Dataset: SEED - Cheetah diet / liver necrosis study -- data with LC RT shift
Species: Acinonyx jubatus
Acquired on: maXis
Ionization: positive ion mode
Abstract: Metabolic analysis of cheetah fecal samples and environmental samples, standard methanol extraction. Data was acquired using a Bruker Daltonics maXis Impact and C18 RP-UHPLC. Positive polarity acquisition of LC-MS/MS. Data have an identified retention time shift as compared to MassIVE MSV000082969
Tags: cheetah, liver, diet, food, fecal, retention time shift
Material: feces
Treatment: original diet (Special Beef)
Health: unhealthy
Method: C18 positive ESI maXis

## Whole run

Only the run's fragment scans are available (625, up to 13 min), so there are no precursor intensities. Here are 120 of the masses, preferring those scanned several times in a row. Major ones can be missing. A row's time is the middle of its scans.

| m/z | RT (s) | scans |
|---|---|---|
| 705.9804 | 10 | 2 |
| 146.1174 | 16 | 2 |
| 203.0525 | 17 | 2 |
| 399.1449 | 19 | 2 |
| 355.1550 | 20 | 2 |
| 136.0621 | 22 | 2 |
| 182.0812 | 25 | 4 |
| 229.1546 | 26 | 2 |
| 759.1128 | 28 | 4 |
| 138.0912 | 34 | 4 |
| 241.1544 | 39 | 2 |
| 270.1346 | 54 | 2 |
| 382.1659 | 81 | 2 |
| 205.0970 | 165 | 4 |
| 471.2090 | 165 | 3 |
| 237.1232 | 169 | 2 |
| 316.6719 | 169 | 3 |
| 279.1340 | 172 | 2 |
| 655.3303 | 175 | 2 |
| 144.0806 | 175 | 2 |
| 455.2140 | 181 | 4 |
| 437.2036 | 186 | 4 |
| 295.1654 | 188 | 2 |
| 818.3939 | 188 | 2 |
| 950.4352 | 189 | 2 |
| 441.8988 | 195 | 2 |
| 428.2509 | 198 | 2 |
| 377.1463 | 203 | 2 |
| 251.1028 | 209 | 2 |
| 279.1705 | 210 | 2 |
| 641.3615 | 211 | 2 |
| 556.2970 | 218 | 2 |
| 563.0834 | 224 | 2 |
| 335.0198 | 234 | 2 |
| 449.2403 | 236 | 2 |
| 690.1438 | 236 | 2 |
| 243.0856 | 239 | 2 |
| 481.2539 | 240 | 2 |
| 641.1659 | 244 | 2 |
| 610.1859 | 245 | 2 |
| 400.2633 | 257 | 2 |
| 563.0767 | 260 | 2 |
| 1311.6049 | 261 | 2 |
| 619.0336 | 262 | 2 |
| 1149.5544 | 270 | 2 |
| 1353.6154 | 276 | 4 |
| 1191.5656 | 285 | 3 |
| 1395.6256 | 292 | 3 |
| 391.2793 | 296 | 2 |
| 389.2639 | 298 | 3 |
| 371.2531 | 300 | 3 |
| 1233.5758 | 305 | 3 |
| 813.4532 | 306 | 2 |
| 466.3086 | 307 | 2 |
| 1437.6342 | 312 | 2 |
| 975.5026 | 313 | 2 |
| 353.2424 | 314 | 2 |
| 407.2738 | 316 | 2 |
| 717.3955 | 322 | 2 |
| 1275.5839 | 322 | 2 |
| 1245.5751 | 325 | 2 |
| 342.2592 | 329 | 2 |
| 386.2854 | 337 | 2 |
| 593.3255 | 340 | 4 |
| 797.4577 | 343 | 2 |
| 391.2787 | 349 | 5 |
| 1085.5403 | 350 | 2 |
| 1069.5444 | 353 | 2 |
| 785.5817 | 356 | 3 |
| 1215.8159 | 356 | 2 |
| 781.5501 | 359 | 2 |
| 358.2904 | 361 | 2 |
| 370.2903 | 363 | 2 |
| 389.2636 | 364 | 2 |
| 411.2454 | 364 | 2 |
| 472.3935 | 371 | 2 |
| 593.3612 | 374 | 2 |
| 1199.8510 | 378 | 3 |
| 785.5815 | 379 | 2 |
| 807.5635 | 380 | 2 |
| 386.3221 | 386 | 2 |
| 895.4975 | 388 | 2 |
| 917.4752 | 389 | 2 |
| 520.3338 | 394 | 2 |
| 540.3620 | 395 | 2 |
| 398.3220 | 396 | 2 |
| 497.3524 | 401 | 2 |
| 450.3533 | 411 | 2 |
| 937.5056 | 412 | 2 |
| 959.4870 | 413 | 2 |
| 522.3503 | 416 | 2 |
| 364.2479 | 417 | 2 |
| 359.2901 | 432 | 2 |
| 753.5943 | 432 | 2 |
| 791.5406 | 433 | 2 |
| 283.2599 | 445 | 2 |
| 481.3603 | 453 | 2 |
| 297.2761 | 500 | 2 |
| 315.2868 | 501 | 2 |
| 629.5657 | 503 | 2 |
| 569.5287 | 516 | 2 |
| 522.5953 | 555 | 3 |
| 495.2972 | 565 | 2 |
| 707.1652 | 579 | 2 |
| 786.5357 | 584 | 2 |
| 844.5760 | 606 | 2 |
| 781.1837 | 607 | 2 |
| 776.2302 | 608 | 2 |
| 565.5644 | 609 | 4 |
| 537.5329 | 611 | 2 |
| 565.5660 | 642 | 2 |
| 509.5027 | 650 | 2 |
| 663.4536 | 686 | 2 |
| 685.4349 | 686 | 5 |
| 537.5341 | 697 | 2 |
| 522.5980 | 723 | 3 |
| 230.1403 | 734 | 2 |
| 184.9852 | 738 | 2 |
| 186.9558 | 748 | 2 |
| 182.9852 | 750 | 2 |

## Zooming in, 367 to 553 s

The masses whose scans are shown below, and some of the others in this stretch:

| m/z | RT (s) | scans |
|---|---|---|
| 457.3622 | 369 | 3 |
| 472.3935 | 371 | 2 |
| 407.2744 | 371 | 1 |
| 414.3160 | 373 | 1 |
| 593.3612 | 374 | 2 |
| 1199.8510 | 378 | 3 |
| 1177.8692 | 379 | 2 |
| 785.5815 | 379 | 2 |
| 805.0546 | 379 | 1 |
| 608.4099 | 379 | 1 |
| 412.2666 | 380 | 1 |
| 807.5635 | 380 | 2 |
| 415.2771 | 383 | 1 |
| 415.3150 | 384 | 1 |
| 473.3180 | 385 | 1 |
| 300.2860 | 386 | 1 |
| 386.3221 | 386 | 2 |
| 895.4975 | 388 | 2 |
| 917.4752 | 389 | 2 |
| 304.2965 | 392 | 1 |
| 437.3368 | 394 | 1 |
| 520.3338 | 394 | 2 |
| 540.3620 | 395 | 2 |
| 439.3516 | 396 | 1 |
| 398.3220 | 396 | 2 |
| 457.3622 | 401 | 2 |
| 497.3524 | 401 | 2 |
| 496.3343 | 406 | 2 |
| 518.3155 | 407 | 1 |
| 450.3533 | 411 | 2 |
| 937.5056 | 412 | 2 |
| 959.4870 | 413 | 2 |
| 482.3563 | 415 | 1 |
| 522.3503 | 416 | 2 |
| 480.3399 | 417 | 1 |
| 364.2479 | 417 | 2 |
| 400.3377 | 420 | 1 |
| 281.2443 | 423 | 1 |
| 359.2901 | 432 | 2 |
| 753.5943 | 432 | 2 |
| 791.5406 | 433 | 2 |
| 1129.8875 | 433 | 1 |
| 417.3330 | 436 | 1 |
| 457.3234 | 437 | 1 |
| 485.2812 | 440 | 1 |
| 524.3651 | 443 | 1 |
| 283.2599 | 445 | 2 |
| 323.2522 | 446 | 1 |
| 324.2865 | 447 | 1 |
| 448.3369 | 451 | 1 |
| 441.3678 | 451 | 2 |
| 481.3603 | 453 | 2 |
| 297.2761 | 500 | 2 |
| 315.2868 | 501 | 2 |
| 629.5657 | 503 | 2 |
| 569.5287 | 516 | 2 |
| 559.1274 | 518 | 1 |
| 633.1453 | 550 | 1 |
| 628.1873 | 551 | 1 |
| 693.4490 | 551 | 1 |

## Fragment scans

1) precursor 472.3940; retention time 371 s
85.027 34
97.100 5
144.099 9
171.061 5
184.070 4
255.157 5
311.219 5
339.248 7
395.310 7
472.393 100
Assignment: Best ion formula, uncertain: C27H54NO5+. This scan alone may not settle the call.

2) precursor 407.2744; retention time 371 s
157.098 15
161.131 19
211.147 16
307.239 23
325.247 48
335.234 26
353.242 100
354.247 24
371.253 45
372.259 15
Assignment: Fragment formulas: 371.253 C24H35O3+, 353.242 C24H33O2+. Best ion formula, uncertain: C24H39O5+. Likely class: Steroids and steroid derivatives.

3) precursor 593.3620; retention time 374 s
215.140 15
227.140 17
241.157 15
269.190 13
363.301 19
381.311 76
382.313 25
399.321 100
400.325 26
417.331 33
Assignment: Assigned product ions: 399.321 C27H43O2+, 381.311 C27H41O+. Likely formula C33H52O9 ([M+H]+, ion C33H53O9+).

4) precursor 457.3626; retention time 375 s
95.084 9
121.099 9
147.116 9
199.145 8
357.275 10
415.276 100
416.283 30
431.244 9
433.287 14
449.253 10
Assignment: Composition C30H49O3+; not identified further. This scan alone may not settle the call. Some main peaks are unassigned, so the spectrum may be mixed.

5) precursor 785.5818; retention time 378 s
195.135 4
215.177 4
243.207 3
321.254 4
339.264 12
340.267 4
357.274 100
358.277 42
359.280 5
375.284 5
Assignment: Best ion formula, uncertain: C48H81O8+. This scan alone may not settle the call.

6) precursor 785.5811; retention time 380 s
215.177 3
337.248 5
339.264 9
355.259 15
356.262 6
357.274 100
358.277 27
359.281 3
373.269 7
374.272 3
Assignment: Composition C48H81O8+; not identified further. This scan alone may not settle the call.

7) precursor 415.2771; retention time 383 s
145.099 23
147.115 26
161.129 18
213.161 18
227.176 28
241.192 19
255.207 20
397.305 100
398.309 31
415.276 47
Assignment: Composition C24H40NaO4+; not identified further. Likely class: Steroids and steroid derivatives.

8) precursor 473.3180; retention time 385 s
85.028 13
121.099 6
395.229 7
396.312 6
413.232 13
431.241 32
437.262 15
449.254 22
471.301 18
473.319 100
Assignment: Best ion formula, uncertain: C27H46NaO5+.

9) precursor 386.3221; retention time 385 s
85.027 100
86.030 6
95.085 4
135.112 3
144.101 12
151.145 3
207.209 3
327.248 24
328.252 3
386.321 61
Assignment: Peaks explained: 144.101 C7H14NO2+, 85.027 C4H5O2+. Composition C22H44NO4+; not identified further. Likely class: Fatty Acyls.

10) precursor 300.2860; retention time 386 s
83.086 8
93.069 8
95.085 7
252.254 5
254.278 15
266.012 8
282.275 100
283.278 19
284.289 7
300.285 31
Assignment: Likely formula C18H37NO2 ([M+H]+, ion C18H38NO2+). This scan alone may not settle the call.

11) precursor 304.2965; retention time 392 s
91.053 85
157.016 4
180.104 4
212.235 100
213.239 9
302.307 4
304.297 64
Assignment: [M]+ of C21H38N; probably Benzododecinium, CCCCCCCCCCCC[N+](C)(C)Cc1ccccc1 or a near isomer. Likely class: Benzene and substituted derivatives. This scan alone may not settle the call.

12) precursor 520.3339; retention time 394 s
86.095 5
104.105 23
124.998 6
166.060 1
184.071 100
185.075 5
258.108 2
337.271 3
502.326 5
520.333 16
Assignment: Assigned ions: 184.071 C5H15NO4P+, 124.998 C2H6O4P+, 104.105 C5H14NO+. Tentatively the lipid LPC 18:2 (C26H50NO7P, [M+H]+).

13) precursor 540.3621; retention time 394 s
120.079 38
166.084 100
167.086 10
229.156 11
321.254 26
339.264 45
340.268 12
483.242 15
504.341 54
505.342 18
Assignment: [M+H]+ of C33H49NO5, probably Phe-DCA, CC(CCC(=O)NC(Cc1ccccc1)C(=O)O)C1CCC2C3CCC4CC(O)CCC4(C)C3CC(O)C12C. Likely class: Steroids and steroid derivatives.
Candidates for C33H49NO5 [M+H]+, with the chance of each:
- Phe-DCA, CC(CCC(=O)NC(Cc1ccccc1)C(=O)O)C1CCC2C3CCC4CC(O)CCC4(C)C3CC(O)C12C 0.73
- Phenylalanine conjugated chenodeoxycholic acid, CC(CCC(=O)NC(Cc1ccccc1)C(=O)O)C1CCC2C3C(O)CC4CC(O)CCC4(C)C3CCC12C 0.04
- none of these 0.23

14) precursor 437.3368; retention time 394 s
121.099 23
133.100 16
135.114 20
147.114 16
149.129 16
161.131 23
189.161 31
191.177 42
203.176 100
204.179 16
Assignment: Peaks explained: 203.176 C15H23+, 191.177 C14H23+. Composition C30H45O2+; not identified further. Likely class: Prenol lipids.

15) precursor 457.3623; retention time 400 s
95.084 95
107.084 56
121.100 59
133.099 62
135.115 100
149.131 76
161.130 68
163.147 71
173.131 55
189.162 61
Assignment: Best ion formula, uncertain: C30H49O3+. This scan alone may not settle the call.

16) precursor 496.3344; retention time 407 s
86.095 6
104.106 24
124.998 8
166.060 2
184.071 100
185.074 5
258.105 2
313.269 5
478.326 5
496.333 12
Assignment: Peaks explained: 184.071 C5H15NO4P+, 104.106 C5H14NO+. Composition C24H51NO7P+; not identified further. Likely class: Glycerophospholipids.

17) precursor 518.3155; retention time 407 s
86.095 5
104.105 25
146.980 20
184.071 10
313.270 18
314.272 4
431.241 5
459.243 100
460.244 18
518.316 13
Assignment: Fragment formulas: 459.243 C21H41NaO7P+, 146.980 C2H5NaO4P+, 104.105 C5H14NO+. Lipid LPC 16:0 (C24H50NO7P, [M+Na]+); chains and positions are not fixed.

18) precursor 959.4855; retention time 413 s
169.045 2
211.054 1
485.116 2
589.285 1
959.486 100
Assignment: Likely formula C49H76O17 ([M+Na]+, ion C49H76NaO17+). Another ion of the same compound would help confirm this.

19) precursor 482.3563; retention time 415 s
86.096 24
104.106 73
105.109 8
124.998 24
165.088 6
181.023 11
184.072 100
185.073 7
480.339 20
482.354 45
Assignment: C24H52NO6P, [M+H]+: LPC O-16:0 or an isomer (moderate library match). Branching and the place of the chain on the backbone are not determined. Compound class: ether lysophosphatidylcholine.

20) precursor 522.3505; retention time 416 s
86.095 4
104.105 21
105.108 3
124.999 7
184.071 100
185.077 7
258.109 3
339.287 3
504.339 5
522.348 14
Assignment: Composition C26H53NO7P+; not identified further. Likely class: Glycerophospholipids.

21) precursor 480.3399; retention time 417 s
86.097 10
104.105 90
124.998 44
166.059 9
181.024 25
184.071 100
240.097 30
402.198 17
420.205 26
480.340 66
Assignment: Likely formula C24H50NO6P ([M+H]+, ion C24H51NO6P+). Likely class: Glycerophospholipids.

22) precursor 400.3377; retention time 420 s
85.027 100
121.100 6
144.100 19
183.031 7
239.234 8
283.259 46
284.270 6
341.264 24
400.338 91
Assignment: Assigned ions: 341.264 C20H37O4+, 239.234 C16H31O+, 144.100 C7H14NO2+, 121.100 C9H13+, 85.027 C4H5O2+. Composition C23H46NO4+; not identified further. Likely class: Fatty Acyls.

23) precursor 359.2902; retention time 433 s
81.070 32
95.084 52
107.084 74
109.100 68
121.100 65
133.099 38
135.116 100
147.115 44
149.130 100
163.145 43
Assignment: Best ion formula, uncertain: C24H39O2+. This scan alone may not settle the call.
Candidates for C24H40O3 [M+H-H2O]+, with the chance of each:
- Lithocholic acid, CC(CCC(=O)O)C1CCC2C3CCC4CC(O)CCC4(C)C3CCC12C 0.39
- CC(CCC(=O)O)C1CCC2C3CCC4CCCC(O)C4(C)C3CCC12C 0.03
- CC(CCC1CCC2C3CCC4CC(O)CCC4(C)C3CCC12C)C(=O)O 0.03
- none of these 0.55

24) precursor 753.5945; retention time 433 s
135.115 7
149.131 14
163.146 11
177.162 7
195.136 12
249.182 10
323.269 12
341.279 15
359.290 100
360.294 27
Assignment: Best ion formula, uncertain: C48H81O6+. This scan alone may not settle the call.

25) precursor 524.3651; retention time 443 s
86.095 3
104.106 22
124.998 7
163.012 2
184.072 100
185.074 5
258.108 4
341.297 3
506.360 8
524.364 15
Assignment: Composition C26H55NO7P+; not identified further. Likely class: Glycerophospholipids.

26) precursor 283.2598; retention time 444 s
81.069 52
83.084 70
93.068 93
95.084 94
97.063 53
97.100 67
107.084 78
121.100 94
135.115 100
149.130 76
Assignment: Likely formula C18H34O2 ([M+H]+, ion C18H35O2+). Likely class: Fatty Acyls.

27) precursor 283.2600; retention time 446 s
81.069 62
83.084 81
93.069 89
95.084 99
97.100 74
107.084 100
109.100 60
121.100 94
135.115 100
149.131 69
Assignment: Likely formula C18H34O2 ([M+H]+, ion C18H35O2+). Likely class: Fatty Acyls.

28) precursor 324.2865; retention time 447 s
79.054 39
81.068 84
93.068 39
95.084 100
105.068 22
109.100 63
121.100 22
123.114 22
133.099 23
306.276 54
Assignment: Likely formula C20H37NO2 ([M+H]+, ion C20H38NO2+).

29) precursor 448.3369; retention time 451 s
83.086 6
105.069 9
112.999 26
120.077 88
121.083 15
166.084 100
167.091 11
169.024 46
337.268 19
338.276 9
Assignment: Composition C27H46NO4+; not identified further. Likely class: Carboxylic acids and derivatives.

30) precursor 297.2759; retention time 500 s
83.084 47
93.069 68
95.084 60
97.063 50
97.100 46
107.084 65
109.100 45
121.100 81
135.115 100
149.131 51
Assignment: Composition C19H37O2+; not identified further. Likely class: Fatty Acyls.

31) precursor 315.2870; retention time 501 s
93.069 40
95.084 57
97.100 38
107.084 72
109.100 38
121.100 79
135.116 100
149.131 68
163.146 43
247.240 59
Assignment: Likely formula C19H38O3 ([M+H]+, ion C19H39O3+). Likely class: Fatty Acyls.

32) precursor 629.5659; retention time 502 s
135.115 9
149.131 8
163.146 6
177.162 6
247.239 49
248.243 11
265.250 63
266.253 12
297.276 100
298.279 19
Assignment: Composition C38H77O6+; not identified further. Likely class: Fatty Acyls.

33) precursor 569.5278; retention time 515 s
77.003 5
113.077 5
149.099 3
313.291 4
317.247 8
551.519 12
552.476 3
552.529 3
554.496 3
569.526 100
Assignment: Best ion formula, uncertain: C39H69O2+. This scan alone may not settle the call.

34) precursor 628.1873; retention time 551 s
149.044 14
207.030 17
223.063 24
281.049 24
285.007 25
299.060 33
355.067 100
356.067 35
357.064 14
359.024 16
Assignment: Level 4: C27H34NO16+.

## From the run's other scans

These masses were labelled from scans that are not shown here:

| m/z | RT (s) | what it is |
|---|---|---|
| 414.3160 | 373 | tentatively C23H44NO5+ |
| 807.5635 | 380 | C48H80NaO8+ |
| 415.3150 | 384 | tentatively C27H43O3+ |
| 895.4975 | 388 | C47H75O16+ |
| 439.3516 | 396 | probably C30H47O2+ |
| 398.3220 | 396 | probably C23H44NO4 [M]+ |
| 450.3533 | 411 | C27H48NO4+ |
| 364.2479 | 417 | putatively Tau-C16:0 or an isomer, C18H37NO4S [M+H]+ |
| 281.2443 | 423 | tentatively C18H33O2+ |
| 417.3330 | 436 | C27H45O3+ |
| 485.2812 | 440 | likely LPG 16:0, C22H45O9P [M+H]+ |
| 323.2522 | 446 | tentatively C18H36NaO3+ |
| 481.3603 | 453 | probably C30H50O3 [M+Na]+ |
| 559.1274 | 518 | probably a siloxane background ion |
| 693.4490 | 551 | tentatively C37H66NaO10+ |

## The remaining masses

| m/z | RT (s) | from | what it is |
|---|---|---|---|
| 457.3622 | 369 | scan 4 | probably C30H49O3+ (the spectrum may be mixed) |
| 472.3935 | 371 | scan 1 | tentatively C27H54NO5+ |
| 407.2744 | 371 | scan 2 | tentatively C24H39O5+ |
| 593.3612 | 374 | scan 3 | probably C33H52O9 [M+H]+ |
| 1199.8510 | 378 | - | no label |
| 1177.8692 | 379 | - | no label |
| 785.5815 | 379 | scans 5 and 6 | tentatively C48H81O8+ |
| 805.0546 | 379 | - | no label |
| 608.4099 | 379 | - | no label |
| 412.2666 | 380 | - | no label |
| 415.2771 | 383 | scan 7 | C24H40NaO4+ |
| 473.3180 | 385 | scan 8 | tentatively C27H46NaO5+ |
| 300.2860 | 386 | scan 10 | probably C18H37NO2 [M+H]+ |
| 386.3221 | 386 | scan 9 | C22H44NO4+ |
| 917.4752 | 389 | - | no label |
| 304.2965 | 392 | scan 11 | likely Benzododecinium or an isomer, C21H38N [M]+, usually a lab contaminant |
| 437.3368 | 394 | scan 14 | C30H45O2+ |
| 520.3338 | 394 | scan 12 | tentatively LPC 18:2, C26H50NO7P [M+H]+ |
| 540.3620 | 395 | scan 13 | likely Phe-DCA, C33H49NO5 [M+H]+ |
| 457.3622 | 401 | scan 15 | tentatively C30H49O3+ |
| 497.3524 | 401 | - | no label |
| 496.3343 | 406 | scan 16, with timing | probably [M+H]+ of the molecule that gives 518.3155 (LPC 16:0) |
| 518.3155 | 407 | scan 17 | LPC 16:0, C24H50NO7P [M+Na]+ |
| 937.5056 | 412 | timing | probably [M+H]+ of the molecule that gives 959.4870 (C49H76O17) |
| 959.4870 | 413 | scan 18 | probably C49H76O17 [M+Na]+ |
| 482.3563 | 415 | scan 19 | tentatively LPC O-16:0 or an isomer, C24H52NO6P [M+H]+ |
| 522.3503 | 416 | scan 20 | C26H53NO7P+ |
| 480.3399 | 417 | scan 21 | probably C24H50NO6P [M+H]+ |
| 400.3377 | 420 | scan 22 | C23H46NO4+ |
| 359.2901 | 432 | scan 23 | tentatively C24H39O2+ |
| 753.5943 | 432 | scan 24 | tentatively C48H81O6+ |
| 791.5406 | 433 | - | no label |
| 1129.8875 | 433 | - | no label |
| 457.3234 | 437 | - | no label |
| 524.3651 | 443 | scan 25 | C26H55NO7P+ |
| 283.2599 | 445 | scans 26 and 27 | probably C18H34O2 [M+H]+ |
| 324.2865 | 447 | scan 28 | probably C20H37NO2 [M+H]+ |
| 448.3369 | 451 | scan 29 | C27H46NO4+ |
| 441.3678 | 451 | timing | probably [M+H-H2O]+ of the molecule that gives 481.3603 (C30H50O3) |
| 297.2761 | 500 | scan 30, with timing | probably [M+H-H2O]+ of the molecule that gives 315.2868 (C19H38O3) |
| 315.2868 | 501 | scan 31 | probably C19H38O3 [M+H]+ |
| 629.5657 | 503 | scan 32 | C38H77O6+ |
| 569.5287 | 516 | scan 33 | tentatively C39H69O2+ |
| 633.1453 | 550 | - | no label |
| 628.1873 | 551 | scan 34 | C27H34NO16+ |

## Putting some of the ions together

- At 407 s, 2 masses probably come from one molecule, LPC 16:0 (C24H50NO7P): 518.3155 [M+Na]+ and 496.3343 [M+H]+.
- At 413 s, 2 masses probably come from one molecule, C49H76O17: 959.4870 [M+Na]+ and 937.5056 [M+H]+.
- At 453 s, 2 masses probably come from one molecule, C30H50O3: 481.3603 [M+Na]+ and 441.3678 [M+H-H2O]+.
- At 501 s, 2 masses probably come from one molecule, C19H38O3: 315.2868 [M+H]+ and 297.2761 [M+H-H2O]+.